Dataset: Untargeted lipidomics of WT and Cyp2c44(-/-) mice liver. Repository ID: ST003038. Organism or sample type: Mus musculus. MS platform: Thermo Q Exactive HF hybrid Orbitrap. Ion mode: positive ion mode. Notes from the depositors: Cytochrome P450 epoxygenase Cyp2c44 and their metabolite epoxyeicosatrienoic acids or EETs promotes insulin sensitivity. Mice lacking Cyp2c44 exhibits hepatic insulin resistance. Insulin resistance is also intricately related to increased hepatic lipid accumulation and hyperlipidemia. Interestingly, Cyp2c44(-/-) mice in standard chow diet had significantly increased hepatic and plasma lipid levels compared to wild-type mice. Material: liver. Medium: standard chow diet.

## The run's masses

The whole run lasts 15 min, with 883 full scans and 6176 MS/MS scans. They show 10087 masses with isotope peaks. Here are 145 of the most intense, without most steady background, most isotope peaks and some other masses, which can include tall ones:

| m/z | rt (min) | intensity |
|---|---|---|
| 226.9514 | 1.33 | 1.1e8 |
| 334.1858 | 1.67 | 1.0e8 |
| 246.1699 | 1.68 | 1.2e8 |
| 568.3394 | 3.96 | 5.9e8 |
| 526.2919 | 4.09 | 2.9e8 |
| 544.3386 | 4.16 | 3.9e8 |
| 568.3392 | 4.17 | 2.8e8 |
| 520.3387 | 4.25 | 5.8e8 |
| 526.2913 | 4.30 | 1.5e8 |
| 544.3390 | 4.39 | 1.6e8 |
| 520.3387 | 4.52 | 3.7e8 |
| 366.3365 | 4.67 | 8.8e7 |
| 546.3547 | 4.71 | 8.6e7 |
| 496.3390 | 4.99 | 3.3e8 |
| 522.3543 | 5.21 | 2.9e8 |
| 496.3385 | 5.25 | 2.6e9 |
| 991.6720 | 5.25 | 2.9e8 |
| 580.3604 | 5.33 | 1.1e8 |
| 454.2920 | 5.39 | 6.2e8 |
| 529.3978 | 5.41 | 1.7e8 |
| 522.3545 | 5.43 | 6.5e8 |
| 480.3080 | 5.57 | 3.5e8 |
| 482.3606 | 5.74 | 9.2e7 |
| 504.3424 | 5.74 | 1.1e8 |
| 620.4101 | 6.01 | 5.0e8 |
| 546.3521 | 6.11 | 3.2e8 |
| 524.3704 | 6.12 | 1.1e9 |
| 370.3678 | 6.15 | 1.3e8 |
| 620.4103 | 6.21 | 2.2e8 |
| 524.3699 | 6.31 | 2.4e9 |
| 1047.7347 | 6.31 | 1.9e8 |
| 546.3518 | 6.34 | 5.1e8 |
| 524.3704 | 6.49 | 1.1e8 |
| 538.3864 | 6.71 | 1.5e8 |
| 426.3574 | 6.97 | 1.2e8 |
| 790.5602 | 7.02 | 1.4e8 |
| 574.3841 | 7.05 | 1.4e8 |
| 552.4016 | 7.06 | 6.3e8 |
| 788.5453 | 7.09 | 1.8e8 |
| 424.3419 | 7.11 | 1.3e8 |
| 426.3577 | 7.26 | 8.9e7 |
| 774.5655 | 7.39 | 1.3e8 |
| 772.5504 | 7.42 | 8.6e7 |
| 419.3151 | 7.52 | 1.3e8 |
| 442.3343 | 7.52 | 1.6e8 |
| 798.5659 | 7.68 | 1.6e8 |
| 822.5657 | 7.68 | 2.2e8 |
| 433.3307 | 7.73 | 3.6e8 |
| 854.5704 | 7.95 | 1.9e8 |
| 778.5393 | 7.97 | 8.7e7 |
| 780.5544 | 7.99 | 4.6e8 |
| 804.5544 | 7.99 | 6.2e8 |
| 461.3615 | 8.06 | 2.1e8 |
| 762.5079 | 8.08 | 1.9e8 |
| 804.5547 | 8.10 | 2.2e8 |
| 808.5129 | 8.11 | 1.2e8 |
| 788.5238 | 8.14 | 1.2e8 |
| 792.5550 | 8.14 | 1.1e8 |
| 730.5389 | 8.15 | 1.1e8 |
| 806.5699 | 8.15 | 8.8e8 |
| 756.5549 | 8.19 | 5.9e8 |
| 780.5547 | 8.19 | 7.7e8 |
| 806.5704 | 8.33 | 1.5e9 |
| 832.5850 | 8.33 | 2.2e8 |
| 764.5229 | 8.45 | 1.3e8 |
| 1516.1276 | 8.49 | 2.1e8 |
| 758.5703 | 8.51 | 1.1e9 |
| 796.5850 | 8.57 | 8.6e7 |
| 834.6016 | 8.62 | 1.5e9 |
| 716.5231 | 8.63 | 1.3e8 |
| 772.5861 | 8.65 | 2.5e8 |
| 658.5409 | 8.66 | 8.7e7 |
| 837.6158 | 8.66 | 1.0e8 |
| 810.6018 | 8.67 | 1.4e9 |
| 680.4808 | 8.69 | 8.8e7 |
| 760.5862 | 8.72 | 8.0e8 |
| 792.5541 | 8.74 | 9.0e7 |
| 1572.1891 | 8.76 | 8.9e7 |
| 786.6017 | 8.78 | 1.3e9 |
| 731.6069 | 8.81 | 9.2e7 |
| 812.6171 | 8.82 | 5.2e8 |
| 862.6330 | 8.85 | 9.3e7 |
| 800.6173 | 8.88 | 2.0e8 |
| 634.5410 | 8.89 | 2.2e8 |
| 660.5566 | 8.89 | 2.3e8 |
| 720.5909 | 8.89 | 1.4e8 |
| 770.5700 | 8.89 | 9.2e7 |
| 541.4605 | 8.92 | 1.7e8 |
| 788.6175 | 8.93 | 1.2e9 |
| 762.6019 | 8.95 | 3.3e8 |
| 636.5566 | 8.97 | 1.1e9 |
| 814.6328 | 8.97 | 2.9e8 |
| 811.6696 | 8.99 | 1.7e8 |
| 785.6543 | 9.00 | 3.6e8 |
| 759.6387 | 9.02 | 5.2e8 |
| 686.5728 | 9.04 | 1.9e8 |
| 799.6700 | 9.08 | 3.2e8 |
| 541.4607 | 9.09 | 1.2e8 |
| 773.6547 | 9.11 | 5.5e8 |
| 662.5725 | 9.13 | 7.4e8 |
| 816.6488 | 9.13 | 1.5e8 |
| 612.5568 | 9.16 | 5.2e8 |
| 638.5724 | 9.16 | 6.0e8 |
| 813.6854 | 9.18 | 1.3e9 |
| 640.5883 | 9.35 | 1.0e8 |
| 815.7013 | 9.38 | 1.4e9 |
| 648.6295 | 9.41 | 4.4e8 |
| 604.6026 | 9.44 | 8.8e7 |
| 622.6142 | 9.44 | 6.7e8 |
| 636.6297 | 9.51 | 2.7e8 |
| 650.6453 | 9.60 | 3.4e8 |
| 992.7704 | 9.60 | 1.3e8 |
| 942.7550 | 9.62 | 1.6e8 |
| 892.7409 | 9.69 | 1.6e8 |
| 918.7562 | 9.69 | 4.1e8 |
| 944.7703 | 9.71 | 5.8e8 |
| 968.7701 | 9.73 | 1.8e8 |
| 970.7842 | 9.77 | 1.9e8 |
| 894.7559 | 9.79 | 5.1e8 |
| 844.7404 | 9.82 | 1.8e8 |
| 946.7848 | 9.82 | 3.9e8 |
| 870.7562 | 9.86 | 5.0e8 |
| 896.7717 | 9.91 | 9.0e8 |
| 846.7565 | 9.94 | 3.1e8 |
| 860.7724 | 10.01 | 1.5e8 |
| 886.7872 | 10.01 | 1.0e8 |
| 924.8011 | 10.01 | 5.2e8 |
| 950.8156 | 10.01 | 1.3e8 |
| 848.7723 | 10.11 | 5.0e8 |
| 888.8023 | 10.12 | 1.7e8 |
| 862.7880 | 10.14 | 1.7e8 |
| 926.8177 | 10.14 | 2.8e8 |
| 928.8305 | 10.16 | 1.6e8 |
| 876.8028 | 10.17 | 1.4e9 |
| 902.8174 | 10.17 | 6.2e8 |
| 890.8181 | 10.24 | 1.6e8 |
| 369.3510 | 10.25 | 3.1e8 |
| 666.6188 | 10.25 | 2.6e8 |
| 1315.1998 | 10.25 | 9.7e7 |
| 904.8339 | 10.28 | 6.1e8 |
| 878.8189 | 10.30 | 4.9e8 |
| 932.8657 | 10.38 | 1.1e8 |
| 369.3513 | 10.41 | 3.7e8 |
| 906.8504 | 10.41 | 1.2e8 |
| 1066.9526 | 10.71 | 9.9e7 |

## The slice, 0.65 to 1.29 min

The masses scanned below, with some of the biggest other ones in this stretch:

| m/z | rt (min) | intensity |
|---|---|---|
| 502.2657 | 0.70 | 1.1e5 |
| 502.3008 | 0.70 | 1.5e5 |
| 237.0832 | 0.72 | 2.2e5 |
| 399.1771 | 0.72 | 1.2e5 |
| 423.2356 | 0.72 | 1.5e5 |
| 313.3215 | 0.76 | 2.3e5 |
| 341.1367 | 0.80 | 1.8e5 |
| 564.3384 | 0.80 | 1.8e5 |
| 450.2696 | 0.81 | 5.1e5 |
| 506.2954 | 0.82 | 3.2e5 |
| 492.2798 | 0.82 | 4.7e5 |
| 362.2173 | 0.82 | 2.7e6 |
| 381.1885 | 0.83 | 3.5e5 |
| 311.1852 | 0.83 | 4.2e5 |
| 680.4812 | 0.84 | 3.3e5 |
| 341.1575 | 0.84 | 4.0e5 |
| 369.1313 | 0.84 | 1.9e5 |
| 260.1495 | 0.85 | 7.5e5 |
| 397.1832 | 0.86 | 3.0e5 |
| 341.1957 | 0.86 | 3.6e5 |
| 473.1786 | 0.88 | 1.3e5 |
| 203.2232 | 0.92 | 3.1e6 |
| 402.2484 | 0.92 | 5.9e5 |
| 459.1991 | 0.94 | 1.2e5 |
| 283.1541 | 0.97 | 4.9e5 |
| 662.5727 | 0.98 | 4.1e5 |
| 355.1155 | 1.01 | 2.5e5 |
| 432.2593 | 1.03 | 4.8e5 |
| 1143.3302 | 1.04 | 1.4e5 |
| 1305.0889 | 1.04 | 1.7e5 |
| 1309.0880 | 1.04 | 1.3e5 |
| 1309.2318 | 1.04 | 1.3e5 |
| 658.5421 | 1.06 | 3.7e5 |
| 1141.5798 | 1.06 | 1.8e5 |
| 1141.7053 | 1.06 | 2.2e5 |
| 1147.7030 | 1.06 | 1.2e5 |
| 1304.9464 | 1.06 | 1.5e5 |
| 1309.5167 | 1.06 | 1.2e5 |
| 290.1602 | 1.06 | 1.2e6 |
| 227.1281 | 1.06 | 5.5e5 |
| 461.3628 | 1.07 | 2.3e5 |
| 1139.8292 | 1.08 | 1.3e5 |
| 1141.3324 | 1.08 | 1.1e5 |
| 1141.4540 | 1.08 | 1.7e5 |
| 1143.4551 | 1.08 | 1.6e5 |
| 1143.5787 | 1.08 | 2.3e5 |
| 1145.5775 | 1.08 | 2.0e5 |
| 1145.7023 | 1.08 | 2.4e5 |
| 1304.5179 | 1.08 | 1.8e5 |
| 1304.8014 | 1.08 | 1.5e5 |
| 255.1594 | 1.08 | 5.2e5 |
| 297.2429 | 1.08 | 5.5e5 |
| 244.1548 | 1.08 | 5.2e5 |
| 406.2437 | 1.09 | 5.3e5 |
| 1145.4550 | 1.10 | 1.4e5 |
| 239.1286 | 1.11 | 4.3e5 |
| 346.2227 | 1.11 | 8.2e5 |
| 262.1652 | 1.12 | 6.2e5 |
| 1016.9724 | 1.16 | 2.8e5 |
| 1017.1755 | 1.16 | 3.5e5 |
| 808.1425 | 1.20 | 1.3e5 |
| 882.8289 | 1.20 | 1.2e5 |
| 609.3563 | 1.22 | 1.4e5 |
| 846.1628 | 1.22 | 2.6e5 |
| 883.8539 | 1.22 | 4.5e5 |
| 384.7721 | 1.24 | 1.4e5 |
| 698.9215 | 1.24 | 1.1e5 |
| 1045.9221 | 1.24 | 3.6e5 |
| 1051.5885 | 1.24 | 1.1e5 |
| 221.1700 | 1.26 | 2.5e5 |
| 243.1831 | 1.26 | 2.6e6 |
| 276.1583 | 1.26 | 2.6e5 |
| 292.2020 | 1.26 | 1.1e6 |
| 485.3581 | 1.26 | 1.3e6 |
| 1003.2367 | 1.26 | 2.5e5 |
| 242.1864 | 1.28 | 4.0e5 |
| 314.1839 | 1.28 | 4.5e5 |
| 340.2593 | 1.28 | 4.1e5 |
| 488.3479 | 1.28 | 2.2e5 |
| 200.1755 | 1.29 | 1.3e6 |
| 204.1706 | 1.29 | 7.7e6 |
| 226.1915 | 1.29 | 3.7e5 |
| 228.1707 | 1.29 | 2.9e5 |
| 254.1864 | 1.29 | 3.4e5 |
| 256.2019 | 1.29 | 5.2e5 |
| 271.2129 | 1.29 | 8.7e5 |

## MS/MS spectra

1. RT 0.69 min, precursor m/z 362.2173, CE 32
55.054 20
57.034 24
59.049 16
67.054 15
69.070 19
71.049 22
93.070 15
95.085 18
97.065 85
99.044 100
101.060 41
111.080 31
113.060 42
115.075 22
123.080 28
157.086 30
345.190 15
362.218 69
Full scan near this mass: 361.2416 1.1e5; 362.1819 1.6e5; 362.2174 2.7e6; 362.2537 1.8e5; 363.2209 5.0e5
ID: Likely formula C17H28O7 ([M+NH4]+, ion C17H32NO7+).
Assigned peaks:
- 362.218 precursor
- 345.190 C17H29O7+ loss of NH3
- 157.086 C8H13O3+
- 115.075 C6H11O2+
- 113.060 C6H9O2+
- 111.080 C7H11O+
- 101.060 C5H9O2+
- 99.044 C5H7O2+
- 97.065 C6H9O+
- 95.085 C7H11+
- 93.070 C7H9+
- 71.049 C4H7O+
- 69.070 C5H9+
- 67.054 C5H7+
- 59.049 C3H7O+
- 57.034 C3H5O+
- 55.054 C4H7+

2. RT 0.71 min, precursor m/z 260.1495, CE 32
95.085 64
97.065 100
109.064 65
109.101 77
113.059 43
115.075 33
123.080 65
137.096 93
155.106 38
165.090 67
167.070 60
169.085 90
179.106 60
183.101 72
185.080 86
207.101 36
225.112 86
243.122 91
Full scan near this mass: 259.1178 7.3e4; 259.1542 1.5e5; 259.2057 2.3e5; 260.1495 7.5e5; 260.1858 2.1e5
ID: Ion formula C12H22NO5+; adduct and structure open.
Assigned peaks:
- 243.122 C12H19O5+ loss of NH3
- 225.112 C12H17O4+ loss of H2O + NH3
- 207.101 C12H15O3+ loss of 2 H2O + NH3
- 185.080 C9H13O4+ loss of C3H9NO
- 183.101 C10H15O3+ loss of C2H7NO2
- 179.106 C11H15O2+
- 169.085 C9H13O3+ loss of C3H9NO2
- 167.070 C9H11O3+
- 165.090 C10H13O2+
- 155.106 C9H15O2+
- 137.096 C9H13O+
- 115.075 C6H11O2+
- 113.059 C6H9O2+
- 109.101 C8H13+
- 109.064 C7H9O+
- 97.065 C6H9O+
- 95.085 C7H11+

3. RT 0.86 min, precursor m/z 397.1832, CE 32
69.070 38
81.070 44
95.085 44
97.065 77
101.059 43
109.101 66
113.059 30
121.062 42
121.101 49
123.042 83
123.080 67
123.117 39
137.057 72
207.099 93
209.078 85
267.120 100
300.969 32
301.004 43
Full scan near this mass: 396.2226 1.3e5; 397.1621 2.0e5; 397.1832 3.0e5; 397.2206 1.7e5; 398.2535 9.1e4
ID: Likely formula C18H30O8 ([M+Na]+, ion C18H30NaO8+). A better scan would help confirm this. The spectrum may be mixed.
Assigned peaks:
- 267.120 C12H20NaO5+
- 209.078 C9H14NaO4+
- 207.099 C10H16NaO3+
- 137.057 C6H10NaO2+
- 123.042 C5H8NaO2+
- 121.062 C6H10NaO+
- 113.059 C6H9O2+
- 109.101 C8H13+
- 101.059 C5H9O2+
- 97.065 C6H9O+
- 95.085 C7H11+
- 81.070 C6H9+
- 69.070 C5H9+

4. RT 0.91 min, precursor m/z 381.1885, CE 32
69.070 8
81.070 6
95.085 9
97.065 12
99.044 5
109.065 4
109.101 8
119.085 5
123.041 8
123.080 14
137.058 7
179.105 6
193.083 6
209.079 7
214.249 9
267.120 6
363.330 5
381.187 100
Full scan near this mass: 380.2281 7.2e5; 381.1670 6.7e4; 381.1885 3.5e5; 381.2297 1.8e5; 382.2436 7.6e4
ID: Likely formula C18H30O7 ([M+Na]+, ion C18H30NaO7+). The spectrum may be mixed.
Assigned peaks:
- 381.187 precursor
- 267.120 C12H20NaO5+
- 209.079 C9H14NaO4+
- 193.083 C9H14NaO3+
- 179.105 C9H16NaO2+
- 137.058 C6H10NaO2+
- 123.041 C5H8NaO2+
- 119.085 C9H11+
- 109.101 C8H13+
- 109.065 C7H9O+
- 99.044 C5H7O2+
- 97.065 C6H9O+
- 95.085 C7H11+
- 81.070 C6H9+
- 69.070 C5H9+

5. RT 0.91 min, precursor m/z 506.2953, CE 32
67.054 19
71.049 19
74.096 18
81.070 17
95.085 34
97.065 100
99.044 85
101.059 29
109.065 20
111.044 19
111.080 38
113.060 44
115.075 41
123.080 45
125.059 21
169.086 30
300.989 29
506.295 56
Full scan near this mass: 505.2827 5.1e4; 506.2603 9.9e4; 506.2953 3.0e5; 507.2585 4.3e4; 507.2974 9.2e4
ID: Formula candidates: C24H44NO10+, score 0.53. If C24H44NO10+: fragment formulas: 169.086 C9H13O3+, 125.059 C7H9O2+, 115.075 C6H11O2+, 113.060 C6H9O2+, 111.080 C7H11O+, 111.044 C6H7O2+, 109.065 C7H9O+, 101.059 C5H9O2+, 99.044 C5H7O2+, 97.065 C6H9O+, 95.085 C7H11+, 81.070 C6H9+, 71.049 C4H7O+, 67.054 C5H7+. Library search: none.

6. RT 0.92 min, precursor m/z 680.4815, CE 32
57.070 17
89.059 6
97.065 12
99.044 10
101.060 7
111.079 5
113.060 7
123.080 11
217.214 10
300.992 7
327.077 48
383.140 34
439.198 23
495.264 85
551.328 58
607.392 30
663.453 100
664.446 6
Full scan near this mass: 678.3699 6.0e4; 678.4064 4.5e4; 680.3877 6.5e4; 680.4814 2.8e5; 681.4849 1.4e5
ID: [M+NH4]+ of C42H63O4P; probably Tris(2,4-di-tert-butylphenyl)phosphate, CC(C)(C)c1ccc(OP(=O)(Oc2ccc(C(C)(C)C)cc2C(C)(C)C)Oc2ccc(C(C)(C)C)cc2C(C)(C)C)c(C(C)(C)C)c1 or a near isomer. Class: Organic phosphoric acids and derivatives.
Assigned peaks:
- 664.446 C41H63NO4P+ loss of CH4
- 663.453 C42H64O4P+ loss of NH3
- 607.392 C38H56O4P+ loss of C4H11N
- 551.328 C34H48O4P+
- 495.264 C30H40O4P+
- 383.140 C22H24O4P+
- 327.077 C18H16O4P+
- 111.079 C7H11O+
- 97.065 C6H9O+
- 57.070 C4H9+
Structure candidates for C42H63O4P [M+NH4]+, most likely first:
- 0.41 Tris(2,4-di-tert-butylphenyl)phosphate, CC(C)(C)c1ccc(OP(=O)(Oc2ccc(C(C)(C)C)cc2C(C)(C)C)Oc2ccc(C(C)(C)C)cc2C(C)(C)C)c(C(C)(C)C)c1
- 0.59 other

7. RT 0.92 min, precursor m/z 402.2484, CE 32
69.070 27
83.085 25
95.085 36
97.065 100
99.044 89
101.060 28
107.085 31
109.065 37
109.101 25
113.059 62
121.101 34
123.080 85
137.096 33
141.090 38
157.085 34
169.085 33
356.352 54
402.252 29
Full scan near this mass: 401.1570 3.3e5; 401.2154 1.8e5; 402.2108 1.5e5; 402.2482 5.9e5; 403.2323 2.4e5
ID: Best ion formula, uncertain: C20H36NO7+.
Assigned peaks:
- 402.252 precursor
- 169.085 C9H13O3+
- 157.085 C8H13O3+
- 141.090 C8H13O2+
- 137.096 C9H13O+
- 113.059 C6H9O2+
- 109.101 C8H13+
- 109.065 C7H9O+
- 107.085 C8H11+
- 101.060 C5H9O2+
- 99.044 C5H7O2+
- 97.065 C6H9O+
- 95.085 C7H11+
- 83.085 C6H11+
- 69.070 C5H9+

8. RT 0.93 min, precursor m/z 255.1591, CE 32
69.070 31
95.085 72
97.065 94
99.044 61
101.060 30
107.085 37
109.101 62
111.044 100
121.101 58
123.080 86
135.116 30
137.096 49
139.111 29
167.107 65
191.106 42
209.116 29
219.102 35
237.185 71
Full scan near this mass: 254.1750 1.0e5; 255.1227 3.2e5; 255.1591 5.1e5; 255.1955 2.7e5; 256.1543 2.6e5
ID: Likely formula C14H22O4 ([M+H]+, ion C14H23O4+). The spectrum may be mixed.
Assigned peaks:
- 209.116 C12H17O3+ loss of C2H6O
- 191.106 C12H15O2+
- 167.107 C10H15O2+ loss of C4H8O2
- 139.111 C9H15O+
- 137.096 C9H13O+
- 135.116 C10H15+
- 111.044 C6H7O2+
- 109.101 C8H13+
- 107.085 C8H11+
- 101.060 C5H9O2+
- 99.044 C5H7O2+
- 97.065 C6H9O+
- 95.085 C7H11+
- 69.070 C5H9+

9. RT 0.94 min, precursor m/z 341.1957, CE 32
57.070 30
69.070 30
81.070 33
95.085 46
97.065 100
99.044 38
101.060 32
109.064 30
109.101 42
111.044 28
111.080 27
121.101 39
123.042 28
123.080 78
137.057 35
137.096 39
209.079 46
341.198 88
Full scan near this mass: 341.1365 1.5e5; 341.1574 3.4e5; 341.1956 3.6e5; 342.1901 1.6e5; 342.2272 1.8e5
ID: Best ion formula, uncertain: C18H29O6+. A better scan would help confirm this. The spectrum may be mixed.
Assigned peaks:
- 341.198 precursor
- 137.096 C9H13O+
- 111.080 C7H11O+
- 111.044 C6H7O2+
- 109.101 C8H13+
- 109.064 C7H9O+
- 101.060 C5H9O2+
- 99.044 C5H7O2+
- 97.065 C6H9O+
- 95.085 C7H11+
- 81.070 C6H9+
- 69.070 C5H9+
- 57.070 C4H9+

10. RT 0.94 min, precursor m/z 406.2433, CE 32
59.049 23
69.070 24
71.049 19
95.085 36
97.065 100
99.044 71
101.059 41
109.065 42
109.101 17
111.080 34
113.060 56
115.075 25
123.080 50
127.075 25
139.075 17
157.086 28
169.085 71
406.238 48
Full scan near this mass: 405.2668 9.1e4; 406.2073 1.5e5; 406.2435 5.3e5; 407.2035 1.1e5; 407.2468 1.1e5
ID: Likely formula C19H32O8 ([M+NH4]+, ion C19H36NO8+).
Assigned peaks:
- 406.238 precursor
- 169.085 C9H13O3+
- 157.086 C8H13O3+
- 139.075 C8H11O2+
- 127.075 C7H11O2+
- 115.075 C6H11O2+
- 113.060 C6H9O2+
- 111.080 C7H11O+
- 109.101 C8H13+
- 109.065 C7H9O+
- 101.059 C5H9O2+
- 99.044 C5H7O2+
- 97.065 C6H9O+
- 95.085 C7H11+
- 71.049 C4H7O+
- 69.070 C5H9+
- 59.049 C3H7O+

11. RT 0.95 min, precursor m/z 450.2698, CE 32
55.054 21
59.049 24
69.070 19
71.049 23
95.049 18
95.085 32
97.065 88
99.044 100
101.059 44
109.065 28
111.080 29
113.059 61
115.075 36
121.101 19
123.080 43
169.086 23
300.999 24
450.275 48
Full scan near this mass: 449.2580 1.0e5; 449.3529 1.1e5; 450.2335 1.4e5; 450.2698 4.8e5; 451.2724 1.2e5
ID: Likely formula C21H36O9 ([M+NH4]+, ion C21H40NO9+).
Assigned peaks:
- 169.086 C9H13O3+
- 115.075 C6H11O2+
- 113.059 C6H9O2+
- 111.080 C7H11O+
- 109.065 C7H9O+
- 101.059 C5H9O2+
- 99.044 C5H7O2+
- 97.065 C6H9O+
- 95.085 C7H11+
- 95.049 C6H7O+
- 71.049 C4H7O+
- 69.070 C5H9+
- 59.049 C3H7O+
- 55.054 C4H7+

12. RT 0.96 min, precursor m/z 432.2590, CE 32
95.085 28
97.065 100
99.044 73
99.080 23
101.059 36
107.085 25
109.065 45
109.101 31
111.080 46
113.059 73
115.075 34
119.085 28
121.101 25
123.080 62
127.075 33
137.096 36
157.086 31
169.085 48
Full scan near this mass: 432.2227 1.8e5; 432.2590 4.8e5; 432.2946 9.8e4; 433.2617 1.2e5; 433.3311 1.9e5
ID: Formula candidates: C21H38NO8+, score 0.64. If C21H38NO8+: peaks explained: 169.085 C9H13O3+, 157.086 C8H13O3+, 137.096 C9H13O+, 127.075 C7H11O2+, 119.085 C9H11+, 115.075 C6H11O2+, 113.059 C6H9O2+, 111.080 C7H11O+, 109.101 C8H13+, 109.065 C7H9O+, 107.085 C8H11+, 101.059 C5H9O2+, 99.080 C6H11O+, 99.044 C5H7O2+, 97.065 C6H9O+, 95.085 C7H11+. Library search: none.

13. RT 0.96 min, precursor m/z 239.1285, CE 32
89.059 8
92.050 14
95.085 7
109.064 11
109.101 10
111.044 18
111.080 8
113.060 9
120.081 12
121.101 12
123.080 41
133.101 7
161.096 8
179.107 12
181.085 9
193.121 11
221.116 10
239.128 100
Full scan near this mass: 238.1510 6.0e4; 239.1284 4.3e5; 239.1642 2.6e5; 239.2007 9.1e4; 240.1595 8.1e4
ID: Fragments with one fitting formula: 133.101 C10H13+, 109.101 C8H13+, 95.085 C7H11+, 92.050 C6H6N+, 89.059 C4H9O2+. Formula: undetermined. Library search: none. The spectrum may be mixed.

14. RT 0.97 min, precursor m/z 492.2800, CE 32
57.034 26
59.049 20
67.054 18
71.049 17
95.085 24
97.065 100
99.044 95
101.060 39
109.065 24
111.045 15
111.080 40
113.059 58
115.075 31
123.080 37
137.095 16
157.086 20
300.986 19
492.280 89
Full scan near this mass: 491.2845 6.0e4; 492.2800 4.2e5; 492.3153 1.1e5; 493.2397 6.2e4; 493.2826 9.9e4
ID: Ion formula C23H42NO10+; adduct and structure open. A better scan would help confirm this.
Assigned peaks:
- 492.280 precursor
- 157.086 C8H13O3+
- 137.095 C9H13O+
- 115.075 C6H11O2+
- 113.059 C6H9O2+
- 111.080 C7H11O+
- 111.045 C6H7O2+
- 109.065 C7H9O+
- 101.060 C5H9O2+
- 99.044 C5H7O2+
- 97.065 C6H9O+
- 95.085 C7H11+
- 71.049 C4H7O+
- 67.054 C5H7+
- 59.049 C3H7O+
- 57.034 C3H5O+

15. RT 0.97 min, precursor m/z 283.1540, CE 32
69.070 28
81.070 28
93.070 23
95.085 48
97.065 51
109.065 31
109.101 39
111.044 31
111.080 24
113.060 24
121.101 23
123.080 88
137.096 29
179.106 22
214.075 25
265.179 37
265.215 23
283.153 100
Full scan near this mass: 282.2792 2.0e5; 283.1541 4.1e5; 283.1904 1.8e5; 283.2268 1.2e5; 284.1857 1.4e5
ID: Likely formula C15H22O5 ([M+H]+, ion C15H23O5+). The spectrum may be mixed.
Assigned peaks:
- 283.153 precursor
- 179.106 C11H15O2+
- 137.096 C9H13O+
- 113.060 C6H9O2+
- 111.080 C7H11O+
- 111.044 C6H7O2+
- 109.101 C8H13+
- 109.065 C7H9O+
- 97.065 C6H9O+
- 95.085 C7H11+
- 93.070 C7H9+
- 81.070 C6H9+
- 69.070 C5H9+
Structure candidates for C15H22O5 [M+H]+, most likely first:
- 0.17 artemisinin, CC1CCC2C(C)C(=O)OC3OC4(C)CCC1C32OO4
- 0.09 CC(C=CC1(O)C2(C)COC1(C)CC(O)C2)=CC(=O)O
- 0.05 CC1CCC23OOC(C)(O2)C2OC3(C1)C(C)C(=O)C2C
- 0.69 other

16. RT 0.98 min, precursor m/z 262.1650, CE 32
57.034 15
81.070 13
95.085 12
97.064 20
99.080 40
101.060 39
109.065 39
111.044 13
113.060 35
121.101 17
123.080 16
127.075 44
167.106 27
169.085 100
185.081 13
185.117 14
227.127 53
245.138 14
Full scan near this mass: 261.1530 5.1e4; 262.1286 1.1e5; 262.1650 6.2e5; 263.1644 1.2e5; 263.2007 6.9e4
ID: Ion formula C12H24NO5+; adduct and structure open.
Assigned peaks:
- 245.138 C12H21O5+ loss of NH3
- 227.127 C12H19O4+ loss of H2O + NH3
- 185.117 C10H17O3+ loss of C2H7NO2
- 185.081 C9H13O4+
- 169.085 C9H13O3+
- 167.106 C10H15O2+
- 127.075 C7H11O2+
- 113.060 C6H9O2+
- 111.044 C6H7O2+
- 109.065 C7H9O+
- 101.060 C5H9O2+
- 99.080 C6H11O+
- 97.064 C6H9O+
- 95.085 C7H11+
- 81.070 C6H9+
- 57.034 C3H5O+

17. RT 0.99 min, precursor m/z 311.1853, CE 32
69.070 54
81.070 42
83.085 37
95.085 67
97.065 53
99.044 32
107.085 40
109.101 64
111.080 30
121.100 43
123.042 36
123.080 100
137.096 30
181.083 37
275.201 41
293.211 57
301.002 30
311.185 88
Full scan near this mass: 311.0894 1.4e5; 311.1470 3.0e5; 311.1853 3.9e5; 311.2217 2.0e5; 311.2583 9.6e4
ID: Best ion formula, uncertain: C15H28NaO5+. The spectrum may be mixed.
Assigned peaks:
- 311.185 precursor
- 181.083 C8H14NaO3+
- 137.096 C9H13O+
- 123.042 C5H8NaO2+
- 111.080 C7H11O+
- 109.101 C8H13+
- 107.085 C8H11+
- 99.044 C5H7O2+
- 97.065 C6H9O+
- 95.085 C7H11+
- 83.085 C6H11+
- 81.070 C6H9+
- 69.070 C5H9+

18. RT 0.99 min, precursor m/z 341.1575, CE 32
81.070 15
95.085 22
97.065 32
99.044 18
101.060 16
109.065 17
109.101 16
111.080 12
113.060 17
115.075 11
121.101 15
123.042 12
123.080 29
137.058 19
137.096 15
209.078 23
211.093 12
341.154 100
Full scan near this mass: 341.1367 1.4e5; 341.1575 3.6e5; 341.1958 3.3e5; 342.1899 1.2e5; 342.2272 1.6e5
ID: Likely formula C15H26O7 ([M+Na]+, ion C15H26NaO7+). The spectrum may be mixed.
Assigned peaks:
- 341.154 precursor
- 211.093 C9H16NaO4+
- 209.078 C9H14NaO4+
- 137.096 C9H13O+
- 137.058 C6H10NaO2+
- 123.042 C5H8NaO2+
- 115.075 C6H11O2+
- 113.060 C6H9O2+
- 111.080 C7H11O+
- 109.101 C8H13+
- 109.065 C7H9O+
- 101.060 C5H9O2+
- 99.044 C5H7O2+
- 97.065 C6H9O+
- 95.085 C7H11+
- 81.070 C6H9+

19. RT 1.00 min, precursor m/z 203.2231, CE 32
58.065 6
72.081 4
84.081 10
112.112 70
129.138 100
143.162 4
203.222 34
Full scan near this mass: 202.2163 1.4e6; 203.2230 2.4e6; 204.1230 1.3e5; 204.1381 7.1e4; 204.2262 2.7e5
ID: Likely formula C10H26N4 ([M+H]+, ion C10H27N4+). Class: Organonitrogen compounds.
Assigned peaks:
- 203.222 precursor
- 129.138 C7H17N2+ loss of C3H10N2
- 84.081 C5H10N+
- 58.065 C3H8N+

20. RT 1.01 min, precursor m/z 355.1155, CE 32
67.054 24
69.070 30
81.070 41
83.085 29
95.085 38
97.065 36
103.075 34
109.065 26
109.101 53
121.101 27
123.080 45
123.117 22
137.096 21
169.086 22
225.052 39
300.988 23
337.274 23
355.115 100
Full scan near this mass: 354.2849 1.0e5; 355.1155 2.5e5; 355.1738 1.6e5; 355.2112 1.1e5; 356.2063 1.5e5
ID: Likely formula C15H24O7 ([M+K]+, ion C15H24KO7+). This ion alone may not settle the call. The spectrum may be mixed.
Assigned peaks:
- 355.115 precursor
- 225.052 C9H14KO4+
- 169.086 C9H13O3+
- 137.096 C9H13O+
- 109.101 C8H13+
- 109.065 C7H9O+
- 103.075 C5H11O2+
- 97.065 C6H9O+
- 95.085 C7H11+
- 83.085 C6H11+
- 81.070 C6H9+
- 69.070 C5H9+
- 67.054 C5H7+

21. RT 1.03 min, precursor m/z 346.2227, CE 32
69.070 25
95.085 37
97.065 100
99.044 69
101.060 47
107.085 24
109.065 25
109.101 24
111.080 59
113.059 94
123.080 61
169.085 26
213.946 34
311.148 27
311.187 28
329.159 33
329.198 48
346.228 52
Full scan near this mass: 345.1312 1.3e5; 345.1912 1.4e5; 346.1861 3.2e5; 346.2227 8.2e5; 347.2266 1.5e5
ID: Formula candidates: C17H32NO6+, score 0.89. If C17H32NO6+: assigned ions: 311.187 C17H27O5+, 169.085 C9H13O3+, 113.059 C6H9O2+, 111.080 C7H11O+, 109.101 C8H13+, 109.065 C7H9O+, 107.085 C8H11+, 101.060 C5H9O2+, 99.044 C5H7O2+, 97.065 C6H9O+, 95.085 C7H11+, 69.070 C5H9+. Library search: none.

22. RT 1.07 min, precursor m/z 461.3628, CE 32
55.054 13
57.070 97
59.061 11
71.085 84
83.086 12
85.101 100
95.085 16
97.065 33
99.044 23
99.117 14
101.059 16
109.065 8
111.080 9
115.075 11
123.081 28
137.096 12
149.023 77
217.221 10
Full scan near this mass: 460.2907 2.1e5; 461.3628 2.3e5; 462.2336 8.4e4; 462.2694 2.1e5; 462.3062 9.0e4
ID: [M+H]+ of C29H48O4; a weak lead is CC(C)CCCCCCCCOC(=O)c1ccccc1C(=O)OCCCCCCCC(C)C or something close to it. Class: Benzene and substituted derivatives.
Assigned peaks:
- 149.023 C8H5O3+
- 137.096 C9H13O+
- 115.075 C6H11O2+
- 111.080 C7H11O+
- 109.065 C7H9O+
- 101.059 C5H9O2+
- 99.117 C7H15+
- 99.044 C5H7O2+
- 97.065 C6H9O+
- 95.085 C7H11+
- 85.101 C6H13+
- 83.086 C6H11+
- 71.085 C5H11+
- 57.070 C4H9+
- 55.054 C4H7+
Structure candidates for C29H48O4 [M+H]+, most likely first:
- 0.08 CC(C)CCCCCCCCOC(=O)c1ccccc1C(=O)OCCCCCCCC(C)C
- 0.08 1-O-decyl 2-O-undecyl benzene-1,2-dicarboxylate, CCCCCCCCCCCOC(=O)c1ccccc1C(=O)OCCCCCCCCCC
- 0.05 CC(C)CCCCCCCCCCOC(=O)c1ccccc1C(=O)OCCCCCC(C)C
- 0.04 1-O-decyl 2-O-(9-methyldecyl) benzene-1,2-dicarboxylate, CCCCCCCCCCOC(=O)c1ccccc1C(=O)OCCCCCCCCC(C)C
- 0.03 2-O-(8-methylnonyl) 1-O-undecyl benzene-1,2-dicarboxylate, CCCCCCCCCCCOC(=O)c1ccccc1C(=O)OCCCCCCCC(C)C
- 0.72 other

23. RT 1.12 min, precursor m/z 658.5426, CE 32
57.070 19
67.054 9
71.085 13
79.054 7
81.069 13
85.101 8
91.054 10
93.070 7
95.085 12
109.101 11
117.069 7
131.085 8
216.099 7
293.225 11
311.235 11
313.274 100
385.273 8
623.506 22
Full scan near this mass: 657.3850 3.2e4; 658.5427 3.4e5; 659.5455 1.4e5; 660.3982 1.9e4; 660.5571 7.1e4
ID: The fragments point to diacylglycerol: DG 16:0_22:6, C41H68O5, [M+NH4]+.
Assigned peaks:
- 623.506 C41H67O4+ loss of H2O + NH3
- 385.273 C25H37O3+
- 313.274 C19H37O3+
- 311.235 C22H31O+
- 293.225 C22H29+
- 131.085 C10H11+
- 117.069 C9H9+
- 109.101 C8H13+
- 95.085 C7H11+
- 93.070 C7H9+
- 91.054 C7H7+
- 85.101 C6H13+
- 81.069 C6H9+
- 79.054 C6H7+
- 71.085 C5H11+
- 67.054 C5H7+
- 57.070 C4H9+

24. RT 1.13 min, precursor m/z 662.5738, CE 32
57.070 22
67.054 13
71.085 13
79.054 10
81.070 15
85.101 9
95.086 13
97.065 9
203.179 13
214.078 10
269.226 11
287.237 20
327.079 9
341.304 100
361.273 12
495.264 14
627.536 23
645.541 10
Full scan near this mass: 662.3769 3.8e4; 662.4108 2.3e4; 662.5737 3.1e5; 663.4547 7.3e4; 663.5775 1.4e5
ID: Lipid: DG 18:0_20:4 (C41H72O5, [M+NH4]+).
Assigned peaks:
- 645.541 C41H73O5+ loss of NH3
- 627.536 C41H71O4+ loss of H2O + NH3
- 361.273 C23H37O3+
- 341.304 C21H41O3+
- 287.237 C20H31O+
- 269.226 C20H29+
- 203.179 C15H23+
- 97.065 C6H9O+
- 95.086 C7H11+
- 85.101 C6H13+
- 81.070 C6H9+
- 79.054 C6H7+
- 71.085 C5H11+
- 67.054 C5H7+
- 57.070 C4H9+

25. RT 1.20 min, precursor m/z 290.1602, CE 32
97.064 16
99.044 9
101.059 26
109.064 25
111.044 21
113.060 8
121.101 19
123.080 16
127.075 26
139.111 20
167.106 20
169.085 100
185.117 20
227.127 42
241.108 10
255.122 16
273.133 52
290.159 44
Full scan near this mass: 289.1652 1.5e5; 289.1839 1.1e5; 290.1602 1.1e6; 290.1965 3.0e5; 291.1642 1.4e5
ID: Ion formula C13H24NO6+; adduct and structure open.
Assigned peaks:
- 290.159 precursor
- 273.133 C13H21O6+ loss of NH3
- 255.122 C13H19O5+ loss of H2O + NH3
- 241.108 C12H17O5+
- 227.127 C12H19O4+ loss of CH5NO2
- 185.117 C10H17O3+
- 169.085 C9H13O3+
- 167.106 C10H15O2+
- 139.111 C9H15O+
- 127.075 C7H11O2+
- 113.060 C6H9O2+
- 111.044 C6H7O2+
- 109.064 C7H9O+
- 101.059 C5H9O2+
- 99.044 C5H7O2+
- 97.064 C6H9O+

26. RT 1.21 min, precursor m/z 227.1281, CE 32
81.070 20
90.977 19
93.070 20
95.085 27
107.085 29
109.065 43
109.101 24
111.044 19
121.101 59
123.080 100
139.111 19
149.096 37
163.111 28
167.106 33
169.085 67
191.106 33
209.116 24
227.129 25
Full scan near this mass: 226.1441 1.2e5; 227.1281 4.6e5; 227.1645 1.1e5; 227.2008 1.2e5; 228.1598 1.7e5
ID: Ion formula C12H19O4+; adduct and structure open.
Assigned peaks:
- 227.129 precursor
- 209.116 C12H17O3+ loss of H2O
- 191.106 C12H15O2+ loss of 2 H2O
- 169.085 C9H13O3+ loss of C3H6O
- 167.106 C10H15O2+ loss of C2H4O2
- 163.111 C11H15O+ loss of CH2O2 + H2O
- 149.096 C10H13O+ loss of C2H6O3
- 139.111 C9H15O+ loss of C3H4O3
- 111.044 C6H7O2+
- 109.101 C8H13+
- 109.065 C7H9O+
- 107.085 C8H11+
- 95.085 C7H11+
- 93.070 C7H9+
- 81.070 C6H9+

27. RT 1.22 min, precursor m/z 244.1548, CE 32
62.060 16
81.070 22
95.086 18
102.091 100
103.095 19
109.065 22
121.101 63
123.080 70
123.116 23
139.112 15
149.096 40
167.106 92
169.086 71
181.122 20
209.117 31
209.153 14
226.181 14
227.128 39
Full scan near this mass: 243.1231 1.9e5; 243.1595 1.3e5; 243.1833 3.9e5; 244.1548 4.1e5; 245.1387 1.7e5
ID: Ion formula C12H22NO4+; adduct and structure open.
Assigned peaks:
- 227.128 C12H19O4+ loss of NH3
- 209.117 C12H17O3+ loss of H2O + NH3
- 181.122 C11H17O2+ loss of CH5NO2
- 169.086 C9H13O3+ loss of C3H9NO
- 167.106 C10H15O2+ loss of C2H7NO2
- 149.096 C10H13O+
- 139.112 C9H15O+
- 109.065 C7H9O+
- 95.086 C7H11+
- 81.070 C6H9+

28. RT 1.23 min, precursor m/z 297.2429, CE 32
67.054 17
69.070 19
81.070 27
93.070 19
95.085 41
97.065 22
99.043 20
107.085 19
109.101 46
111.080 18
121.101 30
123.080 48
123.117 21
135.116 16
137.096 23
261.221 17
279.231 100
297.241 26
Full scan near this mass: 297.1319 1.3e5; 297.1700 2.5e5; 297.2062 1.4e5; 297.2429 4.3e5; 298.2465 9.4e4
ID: Ion formula C18H33O3+; adduct and structure open.
Assigned peaks:
- 297.241 precursor
- 279.231 C18H31O2+ loss of H2O
- 261.221 C18H29O+ loss of 2 H2O
- 137.096 C9H13O+
- 135.116 C10H15+
- 111.080 C7H11O+
- 109.101 C8H13+
- 107.085 C8H11+
- 99.043 C5H7O2+
- 97.065 C6H9O+
- 95.085 C7H11+
- 93.070 C7H9+
- 81.070 C6H9+
- 69.070 C5H9+
- 67.054 C5H7+

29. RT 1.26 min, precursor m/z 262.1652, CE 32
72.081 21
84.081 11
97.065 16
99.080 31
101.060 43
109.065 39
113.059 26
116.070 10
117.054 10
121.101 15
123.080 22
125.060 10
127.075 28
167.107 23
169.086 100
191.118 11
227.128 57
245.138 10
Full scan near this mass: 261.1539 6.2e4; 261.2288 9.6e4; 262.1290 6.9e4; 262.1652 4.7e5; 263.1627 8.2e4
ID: Ion formula C12H24NO5+; adduct and structure open.
Assigned peaks:
- 245.138 C12H21O5+ loss of NH3
- 227.128 C12H19O4+ loss of H2O + NH3
- 169.086 C9H13O3+
- 167.107 C10H15O2+
- 127.075 C7H11O2+
- 125.060 C7H9O2+
- 117.054 C5H9O3+
- 113.059 C6H9O2+
- 109.065 C7H9O+
- 101.060 C5H9O2+
- 99.080 C6H11O+
- 97.065 C6H9O+

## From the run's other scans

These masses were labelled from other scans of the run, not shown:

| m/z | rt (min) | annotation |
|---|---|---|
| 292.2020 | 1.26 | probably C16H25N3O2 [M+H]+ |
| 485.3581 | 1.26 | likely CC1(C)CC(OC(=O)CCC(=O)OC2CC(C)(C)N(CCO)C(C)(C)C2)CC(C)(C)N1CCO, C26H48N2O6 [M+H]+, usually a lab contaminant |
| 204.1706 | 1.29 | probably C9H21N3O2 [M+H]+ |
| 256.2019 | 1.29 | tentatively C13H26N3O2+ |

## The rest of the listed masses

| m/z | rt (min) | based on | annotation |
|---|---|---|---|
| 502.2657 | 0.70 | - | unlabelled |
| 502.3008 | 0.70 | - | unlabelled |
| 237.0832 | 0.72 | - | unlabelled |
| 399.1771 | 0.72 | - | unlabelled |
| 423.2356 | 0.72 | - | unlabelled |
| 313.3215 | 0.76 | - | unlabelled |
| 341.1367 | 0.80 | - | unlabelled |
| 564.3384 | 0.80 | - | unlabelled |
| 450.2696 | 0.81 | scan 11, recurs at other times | probably C21H36O9 [M+NH4]+ (perhaps background, or a peak's tail) |
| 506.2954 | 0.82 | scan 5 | unlabelled |
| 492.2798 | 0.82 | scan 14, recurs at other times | probably C23H42NO10+ (perhaps background, or a peak's tail) |
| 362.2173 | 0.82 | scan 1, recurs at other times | probably C17H28O7 [M+NH4]+ (perhaps background, or a peak's tail) |
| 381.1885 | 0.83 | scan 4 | probably C18H30O7 [M+Na]+ (the spectrum may be mixed) |
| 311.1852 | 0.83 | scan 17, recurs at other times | tentatively C15H28NaO5+ (the spectrum may be mixed) (perhaps background, or a peak's tail) |
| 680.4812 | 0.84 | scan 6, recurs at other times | likely Tris(2,4-di-tert-butylphenyl)phosphate or an isomer, C42H63O4P [M+NH4]+, usually a lab contaminant (perhaps background, or a peak's tail) |
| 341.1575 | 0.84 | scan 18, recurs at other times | probably C15H26O7 [M+Na]+ (the spectrum may be mixed) (perhaps background, or a peak's tail) |
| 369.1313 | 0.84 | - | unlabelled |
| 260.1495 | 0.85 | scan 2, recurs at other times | C12H22NO5+ (perhaps background, or a peak's tail) |
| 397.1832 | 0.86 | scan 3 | probably C18H30O8 [M+Na]+ (the spectrum may be mixed) |
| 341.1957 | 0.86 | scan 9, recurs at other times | tentatively C18H29O6+ (the spectrum may be mixed) (perhaps background, or a peak's tail) |
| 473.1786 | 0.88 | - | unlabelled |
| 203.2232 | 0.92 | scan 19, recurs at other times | probably C10H26N4 [M+H]+ (perhaps background, or a peak's tail) |
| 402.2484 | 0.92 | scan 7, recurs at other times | tentatively C20H36NO7+ (perhaps background, or a peak's tail) |
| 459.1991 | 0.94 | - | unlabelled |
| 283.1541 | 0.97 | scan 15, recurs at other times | probably C15H22O5 [M+H]+ (the spectrum may be mixed) (perhaps background, or a peak's tail) |
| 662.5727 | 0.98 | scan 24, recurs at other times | DG 18:0_20:4, C41H72O5 [M+NH4]+ (perhaps background, or a peak's tail) |
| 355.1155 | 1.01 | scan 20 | probably C15H24O7 [M+K]+ (the spectrum may be mixed) |
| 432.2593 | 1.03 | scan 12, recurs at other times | unlabelled (perhaps background, or a peak's tail) |
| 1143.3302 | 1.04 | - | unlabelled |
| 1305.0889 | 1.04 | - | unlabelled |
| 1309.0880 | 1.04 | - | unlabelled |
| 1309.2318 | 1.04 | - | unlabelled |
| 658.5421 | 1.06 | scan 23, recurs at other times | DG 16:0_22:6, C41H68O5 [M+NH4]+ (perhaps background, or a peak's tail) |
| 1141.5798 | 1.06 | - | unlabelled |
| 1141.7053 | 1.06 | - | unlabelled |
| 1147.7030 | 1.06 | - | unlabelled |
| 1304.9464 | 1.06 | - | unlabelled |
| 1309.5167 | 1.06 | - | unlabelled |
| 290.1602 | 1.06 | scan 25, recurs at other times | C13H24NO6+ (perhaps background, or a peak's tail) |
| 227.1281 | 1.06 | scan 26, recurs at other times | C12H19O4+ (perhaps background, or a peak's tail) |
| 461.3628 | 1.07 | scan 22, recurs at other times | tentatively CC(C)CCCCCCCCOC(=O)c1ccccc1C(=O)OCCCCCCCC(C)C or an isomer, C29H48O4 [M+H]+, usually a lab contaminant (perhaps background, or a peak's tail) |
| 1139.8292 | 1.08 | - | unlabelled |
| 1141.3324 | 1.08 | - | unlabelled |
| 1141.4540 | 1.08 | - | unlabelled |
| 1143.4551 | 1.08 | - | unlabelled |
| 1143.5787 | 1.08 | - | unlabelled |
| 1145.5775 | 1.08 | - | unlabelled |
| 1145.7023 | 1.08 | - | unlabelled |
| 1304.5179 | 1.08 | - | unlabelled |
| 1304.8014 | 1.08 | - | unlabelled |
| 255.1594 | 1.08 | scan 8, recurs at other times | probably C14H22O4 [M+H]+ (the spectrum may be mixed) (perhaps background, or a peak's tail) |
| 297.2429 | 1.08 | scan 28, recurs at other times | C18H33O3+ (perhaps background, or a peak's tail) |
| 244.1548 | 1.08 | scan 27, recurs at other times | C12H22NO4+ (perhaps background, or a peak's tail) |
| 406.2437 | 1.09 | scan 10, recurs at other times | probably C19H32O8 [M+NH4]+ (perhaps background, or a peak's tail) |
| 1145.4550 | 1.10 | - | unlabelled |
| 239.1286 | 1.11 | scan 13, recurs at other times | unlabelled (perhaps background, or a peak's tail) |
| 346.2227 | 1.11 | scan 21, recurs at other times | unlabelled (perhaps background, or a peak's tail) |
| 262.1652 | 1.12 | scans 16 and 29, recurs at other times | C12H24NO5+ (perhaps background, or a peak's tail) |
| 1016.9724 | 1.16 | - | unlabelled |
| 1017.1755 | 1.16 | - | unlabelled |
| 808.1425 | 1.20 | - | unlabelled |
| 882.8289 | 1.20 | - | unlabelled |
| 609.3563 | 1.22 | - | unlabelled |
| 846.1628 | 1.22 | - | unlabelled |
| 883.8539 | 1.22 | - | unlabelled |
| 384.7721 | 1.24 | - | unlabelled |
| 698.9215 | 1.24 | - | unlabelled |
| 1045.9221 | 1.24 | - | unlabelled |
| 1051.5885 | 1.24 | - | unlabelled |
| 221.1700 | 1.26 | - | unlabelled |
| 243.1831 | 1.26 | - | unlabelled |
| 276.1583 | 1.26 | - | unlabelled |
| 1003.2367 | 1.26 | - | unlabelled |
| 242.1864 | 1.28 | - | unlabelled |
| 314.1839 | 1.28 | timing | probably [M+Na]+ of the molecule that gives 292.2020 (C16H25N3O2) |
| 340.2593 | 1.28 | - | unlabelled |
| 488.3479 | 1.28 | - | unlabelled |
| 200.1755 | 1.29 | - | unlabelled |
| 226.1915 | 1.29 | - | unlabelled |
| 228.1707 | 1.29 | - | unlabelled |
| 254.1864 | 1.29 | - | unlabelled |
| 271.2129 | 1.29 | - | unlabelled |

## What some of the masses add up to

- At 1.26 min, 2 masses probably come from one molecule, C16H25N3O2: 292.2020 [M+H]+ and 314.1839 [M+Na]+.